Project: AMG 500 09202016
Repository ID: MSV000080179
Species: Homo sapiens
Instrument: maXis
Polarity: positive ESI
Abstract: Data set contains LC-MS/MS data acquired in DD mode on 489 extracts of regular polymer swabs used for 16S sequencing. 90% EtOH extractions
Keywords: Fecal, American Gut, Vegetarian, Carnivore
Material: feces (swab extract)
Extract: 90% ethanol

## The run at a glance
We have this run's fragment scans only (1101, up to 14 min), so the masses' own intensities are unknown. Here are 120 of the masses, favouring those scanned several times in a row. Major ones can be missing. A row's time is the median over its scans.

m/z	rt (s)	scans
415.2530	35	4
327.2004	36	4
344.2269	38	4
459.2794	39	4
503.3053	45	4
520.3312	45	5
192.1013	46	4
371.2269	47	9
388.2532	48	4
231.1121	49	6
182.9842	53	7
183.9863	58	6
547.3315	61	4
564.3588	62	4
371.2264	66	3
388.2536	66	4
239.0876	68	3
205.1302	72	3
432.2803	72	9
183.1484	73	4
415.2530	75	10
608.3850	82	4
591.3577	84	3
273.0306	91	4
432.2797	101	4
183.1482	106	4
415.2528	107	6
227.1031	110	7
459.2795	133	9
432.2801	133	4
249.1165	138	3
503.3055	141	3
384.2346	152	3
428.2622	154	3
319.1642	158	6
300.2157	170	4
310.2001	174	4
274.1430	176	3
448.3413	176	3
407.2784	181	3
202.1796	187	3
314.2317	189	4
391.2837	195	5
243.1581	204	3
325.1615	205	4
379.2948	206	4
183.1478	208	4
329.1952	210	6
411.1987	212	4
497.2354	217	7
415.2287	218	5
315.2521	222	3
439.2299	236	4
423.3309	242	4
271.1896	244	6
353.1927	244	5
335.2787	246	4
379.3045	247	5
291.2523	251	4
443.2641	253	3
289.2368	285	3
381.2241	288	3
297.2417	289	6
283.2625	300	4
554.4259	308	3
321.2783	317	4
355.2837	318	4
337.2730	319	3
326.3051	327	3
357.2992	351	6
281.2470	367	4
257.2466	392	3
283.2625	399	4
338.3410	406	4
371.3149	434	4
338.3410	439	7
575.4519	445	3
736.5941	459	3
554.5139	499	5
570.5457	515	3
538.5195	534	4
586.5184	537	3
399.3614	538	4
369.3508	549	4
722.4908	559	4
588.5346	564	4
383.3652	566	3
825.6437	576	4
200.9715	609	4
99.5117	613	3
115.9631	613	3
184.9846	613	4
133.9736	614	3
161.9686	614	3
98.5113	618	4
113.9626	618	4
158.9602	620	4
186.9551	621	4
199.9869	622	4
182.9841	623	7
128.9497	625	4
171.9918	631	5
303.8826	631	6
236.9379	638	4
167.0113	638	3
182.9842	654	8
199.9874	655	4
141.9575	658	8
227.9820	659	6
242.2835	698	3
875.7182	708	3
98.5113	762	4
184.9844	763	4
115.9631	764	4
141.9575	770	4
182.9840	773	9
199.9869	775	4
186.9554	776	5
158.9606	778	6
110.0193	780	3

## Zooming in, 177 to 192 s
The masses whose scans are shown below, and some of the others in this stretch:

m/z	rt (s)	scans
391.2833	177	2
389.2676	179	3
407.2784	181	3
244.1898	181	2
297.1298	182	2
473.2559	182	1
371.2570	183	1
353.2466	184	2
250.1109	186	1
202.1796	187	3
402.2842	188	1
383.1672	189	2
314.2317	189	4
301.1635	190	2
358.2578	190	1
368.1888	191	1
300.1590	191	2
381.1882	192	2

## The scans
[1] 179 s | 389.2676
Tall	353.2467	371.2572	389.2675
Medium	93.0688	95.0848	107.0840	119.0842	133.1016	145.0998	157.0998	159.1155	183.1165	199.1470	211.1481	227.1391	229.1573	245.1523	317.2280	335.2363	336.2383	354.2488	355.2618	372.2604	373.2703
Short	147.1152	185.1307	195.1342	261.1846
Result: Ion formula C24H37O4+; adduct and structure open.
Assigned peaks: 389.2675 = precursor | 371.2572 = C24H35O3+ loss of H2O | 353.2467 = C24H33O2+ loss of 2 H2O | 335.2363 = C24H31O+ loss of 3 H2O | 245.1523 = C16H21O2+ | 229.1573 = C16H21O+ | 199.1470 = C15H19+ | 185.1307 = C14H17+ | 183.1165 = C14H15+ | 159.1155 = C12H15+ | 157.0998 = C12H13+ | 147.1152 = C11H15+ | 145.0998 = C11H13+ | 119.0842 = C9H11+ | 107.0840 = C8H11+ | 95.0848 = C7H11+ | 93.0688 = C7H9+

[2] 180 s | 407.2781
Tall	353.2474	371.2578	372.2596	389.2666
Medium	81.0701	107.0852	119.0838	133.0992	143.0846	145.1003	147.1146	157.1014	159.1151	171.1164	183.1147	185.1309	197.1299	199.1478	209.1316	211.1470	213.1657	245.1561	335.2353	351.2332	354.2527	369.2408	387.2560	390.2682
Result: Ion formula C24H39O5+; adduct and structure open.

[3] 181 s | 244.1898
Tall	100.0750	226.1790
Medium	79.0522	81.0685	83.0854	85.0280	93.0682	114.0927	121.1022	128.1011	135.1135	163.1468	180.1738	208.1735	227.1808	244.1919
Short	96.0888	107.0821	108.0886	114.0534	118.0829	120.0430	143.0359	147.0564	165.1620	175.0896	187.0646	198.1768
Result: Likely formula C13H25NO3 ([M+H]+, ion C13H26NO3+).
Assigned peaks: 226.1790 = C13H24NO2+ loss of H2O | 180.1738 = C12H22N+ loss of CH2O2 + H2O | 163.1468 = C12H19+ | 100.0750 = C5H10NO+ | 93.0682 = C7H9+ | 85.0280 = C4H5O2+ | 83.0854 = C6H11+ | 81.0685 = C6H9+

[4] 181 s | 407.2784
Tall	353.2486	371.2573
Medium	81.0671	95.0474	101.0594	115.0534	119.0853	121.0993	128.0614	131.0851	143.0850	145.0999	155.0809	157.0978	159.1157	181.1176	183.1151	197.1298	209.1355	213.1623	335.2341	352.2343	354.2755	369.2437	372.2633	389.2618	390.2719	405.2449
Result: Ion formula C24H39O5+; adduct and structure open. Class: Steroids and steroid derivatives.
Assigned peaks: 390.2719 = C24H38O4+• | 371.2573 = C24H35O3+ loss of 2 H2O | 335.2341 = C24H31O+ | 213.1623 = C16H21+ | 209.1355 = C9H21O5+ | 183.1151 = C14H15+ | 159.1157 = C12H15+ | 145.0999 = C11H13+ | 143.0850 = C11H11+ | 131.0851 = C10H11+ | 128.0614 = C10H8+• | 121.0993 = C9H13+ | 119.0853 = C9H11+ | 115.0534 = C9H7+ | 101.0594 = C5H9O2+ | 95.0474 = C6H7O+
Ranked candidates for C24H38O5 [M+H]+: 0.07 7-Ketodeoxycholic acid, CC(CCC(=O)O)C1CCC2C3C(=O)CC4CC(O)CCC4(C)C3CC(O)C12C | 0.04 3alpha,12beta-Dihydroxy-11-oxo-5beta-cholan-24-oic Acid, CC(CCC(=O)O)C1CCC2C3CCC4CC(O)CCC4(C)C3C(=O)C(O)C12C | 0.04 3-alpha-7-beta-12-keto, CC(CCC(=O)O)C1CCC2C3C(O)CC4CC(O)CCC4(C)C3CC(=O)C12C | 0.85 none of these

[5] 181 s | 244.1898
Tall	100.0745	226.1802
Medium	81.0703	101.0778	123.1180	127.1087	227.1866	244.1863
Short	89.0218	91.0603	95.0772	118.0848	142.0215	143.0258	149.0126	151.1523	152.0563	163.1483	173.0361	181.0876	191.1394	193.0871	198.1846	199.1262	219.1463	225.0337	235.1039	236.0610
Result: Likely formula C13H25NO3 ([M+H]+, ion C13H26NO3+).
Assigned peaks: 244.1863 = precursor | 100.0745 = C5H10NO+
Ranked candidates for C13H25NO3 [M+H]+: 0.13 5-(octanoylamino)pentanoic acid, CCCCCCCC(=O)NCCCCC(=O)O (in silico) | 0.87 none of these

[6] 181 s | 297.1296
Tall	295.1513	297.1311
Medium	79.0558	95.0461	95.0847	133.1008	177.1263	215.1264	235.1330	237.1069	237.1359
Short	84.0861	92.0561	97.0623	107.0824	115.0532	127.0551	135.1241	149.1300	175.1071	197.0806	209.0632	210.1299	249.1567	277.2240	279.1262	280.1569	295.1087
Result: Neutral losses: C2H4O2 to 237.1069. By mass alone: 133.1008 C10H13+, 95.0847 C7H11+.

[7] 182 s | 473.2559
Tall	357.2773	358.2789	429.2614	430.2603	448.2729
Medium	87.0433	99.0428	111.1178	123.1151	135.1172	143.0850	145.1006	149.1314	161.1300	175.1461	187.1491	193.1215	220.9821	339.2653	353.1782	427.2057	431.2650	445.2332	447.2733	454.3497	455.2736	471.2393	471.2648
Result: Ion formula probably C24H41O7S+. Class: Steroids and steroid derivatives.
Assigned peaks: 429.2614 = C23H41O5S+ loss of CO2 | 357.2773 = C21H41O2S+ | 193.1215 = C12H17O2+ | 187.1491 = C11H23S+ | 175.1461 = C13H19+ | 149.1314 = C11H17+ | 145.1006 = C11H13+ | 143.0850 = C11H11+ | 123.1151 = C9H15+ | 99.0428 = C5H7O2+ | 87.0433 = C4H7O2+

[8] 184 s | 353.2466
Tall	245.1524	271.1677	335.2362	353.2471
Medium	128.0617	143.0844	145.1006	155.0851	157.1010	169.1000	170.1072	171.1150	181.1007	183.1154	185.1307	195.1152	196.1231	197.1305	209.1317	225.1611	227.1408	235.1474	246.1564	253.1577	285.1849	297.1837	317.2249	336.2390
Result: Ion formula C24H33O2+; adduct and structure open. Class: Steroids and steroid derivatives.
Assigned peaks: 353.2471 = precursor | 335.2362 = C24H31O+ loss of H2O | 317.2249 = C24H29+ loss of 2 H2O | 297.1837 = C20H25O2+ loss of C4H8 | 271.1677 = C18H23O2+ loss of C6H10 | 253.1577 = C18H21O+ | 245.1524 = C16H21O2+ | 235.1474 = C18H19+ | 227.1408 = C16H19O+ | 225.1611 = C17H21+ | 209.1317 = C16H17+ | 197.1305 = C15H17+ | 196.1231 = C15H16+• | 195.1152 = C15H15+ | 185.1307 = C14H17+ | 183.1154 = C14H15+ | 181.1007 = C14H13+ | 171.1150 = C13H15+ | 170.1072 = C13H14+• | 169.1000 = C13H13+ | 157.1010 = C12H13+ | 155.0851 = C12H11+ | 145.1006 = C11H13+ | 143.0844 = C11H11+ | 128.0617 = C10H8+•

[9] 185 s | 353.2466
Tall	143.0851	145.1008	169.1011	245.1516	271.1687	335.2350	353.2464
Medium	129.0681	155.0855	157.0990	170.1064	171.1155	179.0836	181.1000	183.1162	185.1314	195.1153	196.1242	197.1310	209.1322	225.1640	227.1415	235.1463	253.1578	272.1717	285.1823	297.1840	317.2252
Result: Ion formula C24H33O2+; adduct and structure open. Class: Steroids and steroid derivatives. Possibly formed in the source.
Assigned peaks: 353.2464 = precursor | 335.2350 = C24H31O+ loss of H2O | 317.2252 = C24H29+ loss of 2 H2O | 297.1840 = C20H25O2+ loss of C4H8 | 285.1823 = C19H25O2+ loss of C5H8 | 271.1687 = C18H23O2+ loss of C6H10 | 253.1578 = C18H21O+ | 245.1516 = C16H21O2+ | 235.1463 = C18H19+ | 227.1415 = C16H19O+ | 209.1322 = C16H17+ | 197.1310 = C15H17+ | 196.1242 = C15H16+• | 195.1153 = C15H15+ | 185.1314 = C14H17+ | 183.1162 = C14H15+ | 181.1000 = C14H13+ | 179.0836 = C14H11+ | 171.1155 = C13H15+ | 145.1008 = C11H13+ | 143.0851 = C11H11+ | 129.0681 = C10H9+

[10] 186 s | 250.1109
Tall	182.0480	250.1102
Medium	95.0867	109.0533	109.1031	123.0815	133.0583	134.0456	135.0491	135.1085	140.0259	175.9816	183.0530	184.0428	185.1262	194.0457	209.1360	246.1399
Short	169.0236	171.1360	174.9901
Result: Ion formula probably C11H16N5S+. This scan alone may not settle the call.
Assigned peaks: 250.1102 = precursor | 182.0480 = C6H8N5S+ loss of C5H8 | 140.0259 = C5H6N3S+ | 134.0456 = C5H4N5+
Ranked candidates for C11H15N5S [M+H]+: 0.26 N-(3-methylbut-2-enyl)-2-methylsulfanyl-7H-purin-6-amine, CSc1nc(NCC=C(C)C)c2[nH]cnc2n1 | 0.74 none of these

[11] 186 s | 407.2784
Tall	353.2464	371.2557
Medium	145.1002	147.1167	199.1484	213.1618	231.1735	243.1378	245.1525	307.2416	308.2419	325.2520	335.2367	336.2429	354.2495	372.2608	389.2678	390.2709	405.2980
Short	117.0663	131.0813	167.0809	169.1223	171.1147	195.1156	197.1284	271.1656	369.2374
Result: Formula C24H38O5, ion [M+H]+. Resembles 3-alpha-7-beta-12-keto (CC(CCC(=O)O)C1CCC2C3C(O)CC4CC(O)CCC4(C)C3CC(=O)C12C) but not peak for peak; possibly an isomer. (Lipids and lipid-like molecules / Steroids and steroid derivatives).
Assigned peaks: 389.2678 = C24H37O4+ loss of H2O | 371.2557 = C24H35O3+ loss of 2 H2O | 353.2464 = C24H33O2+ loss of 3 H2O | 325.2520 = C23H33O+ | 307.2416 = C23H31+ | 245.1525 = C16H21O2+ | 231.1735 = C16H23O+ | 213.1618 = C16H21+ | 171.1147 = C13H15+ | 147.1167 = C11H15+ | 145.1002 = C11H13+

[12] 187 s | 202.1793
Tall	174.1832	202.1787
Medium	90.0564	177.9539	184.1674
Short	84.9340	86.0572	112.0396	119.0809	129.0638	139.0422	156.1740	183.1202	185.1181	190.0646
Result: Likely formula C11H23NO2 ([M+H]+, ion C11H24NO2+).
Assigned peaks: 202.1787 = precursor | 184.1674 = C11H22NO+ loss of H2O | 174.1832 = C10H24NO+ loss of CO | 156.1740 = C10H22N+ loss of CH2O2

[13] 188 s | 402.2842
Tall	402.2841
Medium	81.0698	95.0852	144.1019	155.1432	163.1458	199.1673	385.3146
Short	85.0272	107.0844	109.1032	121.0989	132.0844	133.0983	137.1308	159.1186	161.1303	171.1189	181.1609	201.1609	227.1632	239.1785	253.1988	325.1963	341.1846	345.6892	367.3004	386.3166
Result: Ion formula probably C21H40NO6+.

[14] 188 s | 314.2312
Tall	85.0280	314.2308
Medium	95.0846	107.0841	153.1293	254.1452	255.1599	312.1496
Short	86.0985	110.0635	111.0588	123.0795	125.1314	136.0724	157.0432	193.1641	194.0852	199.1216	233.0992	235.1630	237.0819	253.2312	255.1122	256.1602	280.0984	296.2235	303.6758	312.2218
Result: Ion formula C17H32NO4+; adduct and structure open. Class: Fatty Acyls.
Assigned peaks: 314.2308 = precursor | 125.1314 = C9H17+ | 123.0795 = C8H11O+ | 107.0841 = C8H11+ | 95.0846 = C7H11+ | 85.0280 = C4H5O2+

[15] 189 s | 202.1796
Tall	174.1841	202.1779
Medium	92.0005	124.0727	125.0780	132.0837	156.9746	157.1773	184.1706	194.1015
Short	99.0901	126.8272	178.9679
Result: Ion formula C11H24NO2+; adduct and structure open.
Assigned peaks: 202.1779 = precursor | 174.1841 = C10H24NO+ loss of CO

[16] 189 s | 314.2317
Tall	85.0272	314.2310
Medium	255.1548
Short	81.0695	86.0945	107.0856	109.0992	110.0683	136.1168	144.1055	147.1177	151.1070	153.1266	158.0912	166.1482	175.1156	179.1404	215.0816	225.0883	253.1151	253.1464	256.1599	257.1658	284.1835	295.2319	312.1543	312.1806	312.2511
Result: Ion formula C17H32NO4+; adduct and structure open. Class: Fatty Acyls.
Assigned peaks: 314.2310 = precursor | 284.1835 = C15H26NO4+ loss of C2H6 | 153.1266 = C10H17O+ | 107.0856 = C8H11+ | 85.0272 = C4H5O2+ | 81.0695 = C6H9+

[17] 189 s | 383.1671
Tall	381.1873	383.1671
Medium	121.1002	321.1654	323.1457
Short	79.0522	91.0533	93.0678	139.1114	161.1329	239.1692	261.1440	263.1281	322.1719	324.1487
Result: Likely formula C17H28O8 ([M+Na]+, ion C17H28NaO8+).

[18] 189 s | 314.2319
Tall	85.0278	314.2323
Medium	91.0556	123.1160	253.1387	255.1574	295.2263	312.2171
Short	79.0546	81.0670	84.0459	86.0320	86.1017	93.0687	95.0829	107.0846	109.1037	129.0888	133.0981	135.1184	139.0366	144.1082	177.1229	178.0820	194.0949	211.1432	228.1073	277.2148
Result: Ion formula C17H32NO4+; adduct and structure open. Class: Fatty Acyls.
Assigned peaks: 314.2323 = precursor | 255.1574 = C14H23O4+ loss of C3H9N | 123.1160 = C9H15+ | 107.0846 = C8H11+ | 93.0687 = C7H9+ | 85.0278 = C4H5O2+

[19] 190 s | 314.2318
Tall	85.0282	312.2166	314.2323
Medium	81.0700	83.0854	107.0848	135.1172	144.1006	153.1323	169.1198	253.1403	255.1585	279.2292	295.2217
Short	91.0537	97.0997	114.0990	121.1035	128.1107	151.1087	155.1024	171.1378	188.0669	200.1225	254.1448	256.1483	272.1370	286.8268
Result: Lipid: CAR 10:1 (C17H31NO4, [M+H]+). The chain is known only by its carbons and double bonds.
Assigned peaks: 314.2323 = precursor | 255.1585 = C14H23O4+ loss of C3H9N | 144.1006 = C7H14NO2+ | 107.0848 = C8H11+ | 97.0997 = C7H13+ | 91.0537 = C7H7+ | 85.0282 = C4H5O2+ | 83.0854 = C6H11+ | 81.0700 = C6H9+

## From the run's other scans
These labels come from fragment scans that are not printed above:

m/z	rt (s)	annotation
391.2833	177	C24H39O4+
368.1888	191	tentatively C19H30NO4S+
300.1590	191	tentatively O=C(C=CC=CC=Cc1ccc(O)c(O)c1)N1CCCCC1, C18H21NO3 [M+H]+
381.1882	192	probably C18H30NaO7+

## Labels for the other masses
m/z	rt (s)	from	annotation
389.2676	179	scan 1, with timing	probably [M+H-H2O]+ of the molecule that gives 407.2784 (tentatively 3-alpha-7-beta-12-keto or an isomer)
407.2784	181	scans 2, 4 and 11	tentatively 3-alpha-7-beta-12-keto or an isomer, C24H38O5 [M+H]+
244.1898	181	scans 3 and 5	probably C13H25NO3 [M+H]+
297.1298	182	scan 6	not assigned
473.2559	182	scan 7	tentatively C24H41O7S+
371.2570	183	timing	probably [M+H-2H2O]+ of the molecule that gives 407.2784 (tentatively 3-alpha-7-beta-12-keto or an isomer)
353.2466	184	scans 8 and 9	C24H33O2+
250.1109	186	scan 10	tentatively C11H16N5S+
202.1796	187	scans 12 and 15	probably C11H23NO2 [M+H]+
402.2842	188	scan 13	tentatively C21H40NO6+
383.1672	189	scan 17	probably C17H28O8 [M+Na]+
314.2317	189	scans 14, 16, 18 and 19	CAR 10:1, C17H31NO4 [M+H]+
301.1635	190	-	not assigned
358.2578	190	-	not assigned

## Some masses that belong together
- At 181 s, 3 masses probably come from one molecule, tentatively 3-alpha-7-beta-12-keto or an isomer (C24H38O5): 407.2784 [M+H]+, 389.2676 [M+H-H2O]+ and 371.2570 [M+H-2H2O]+.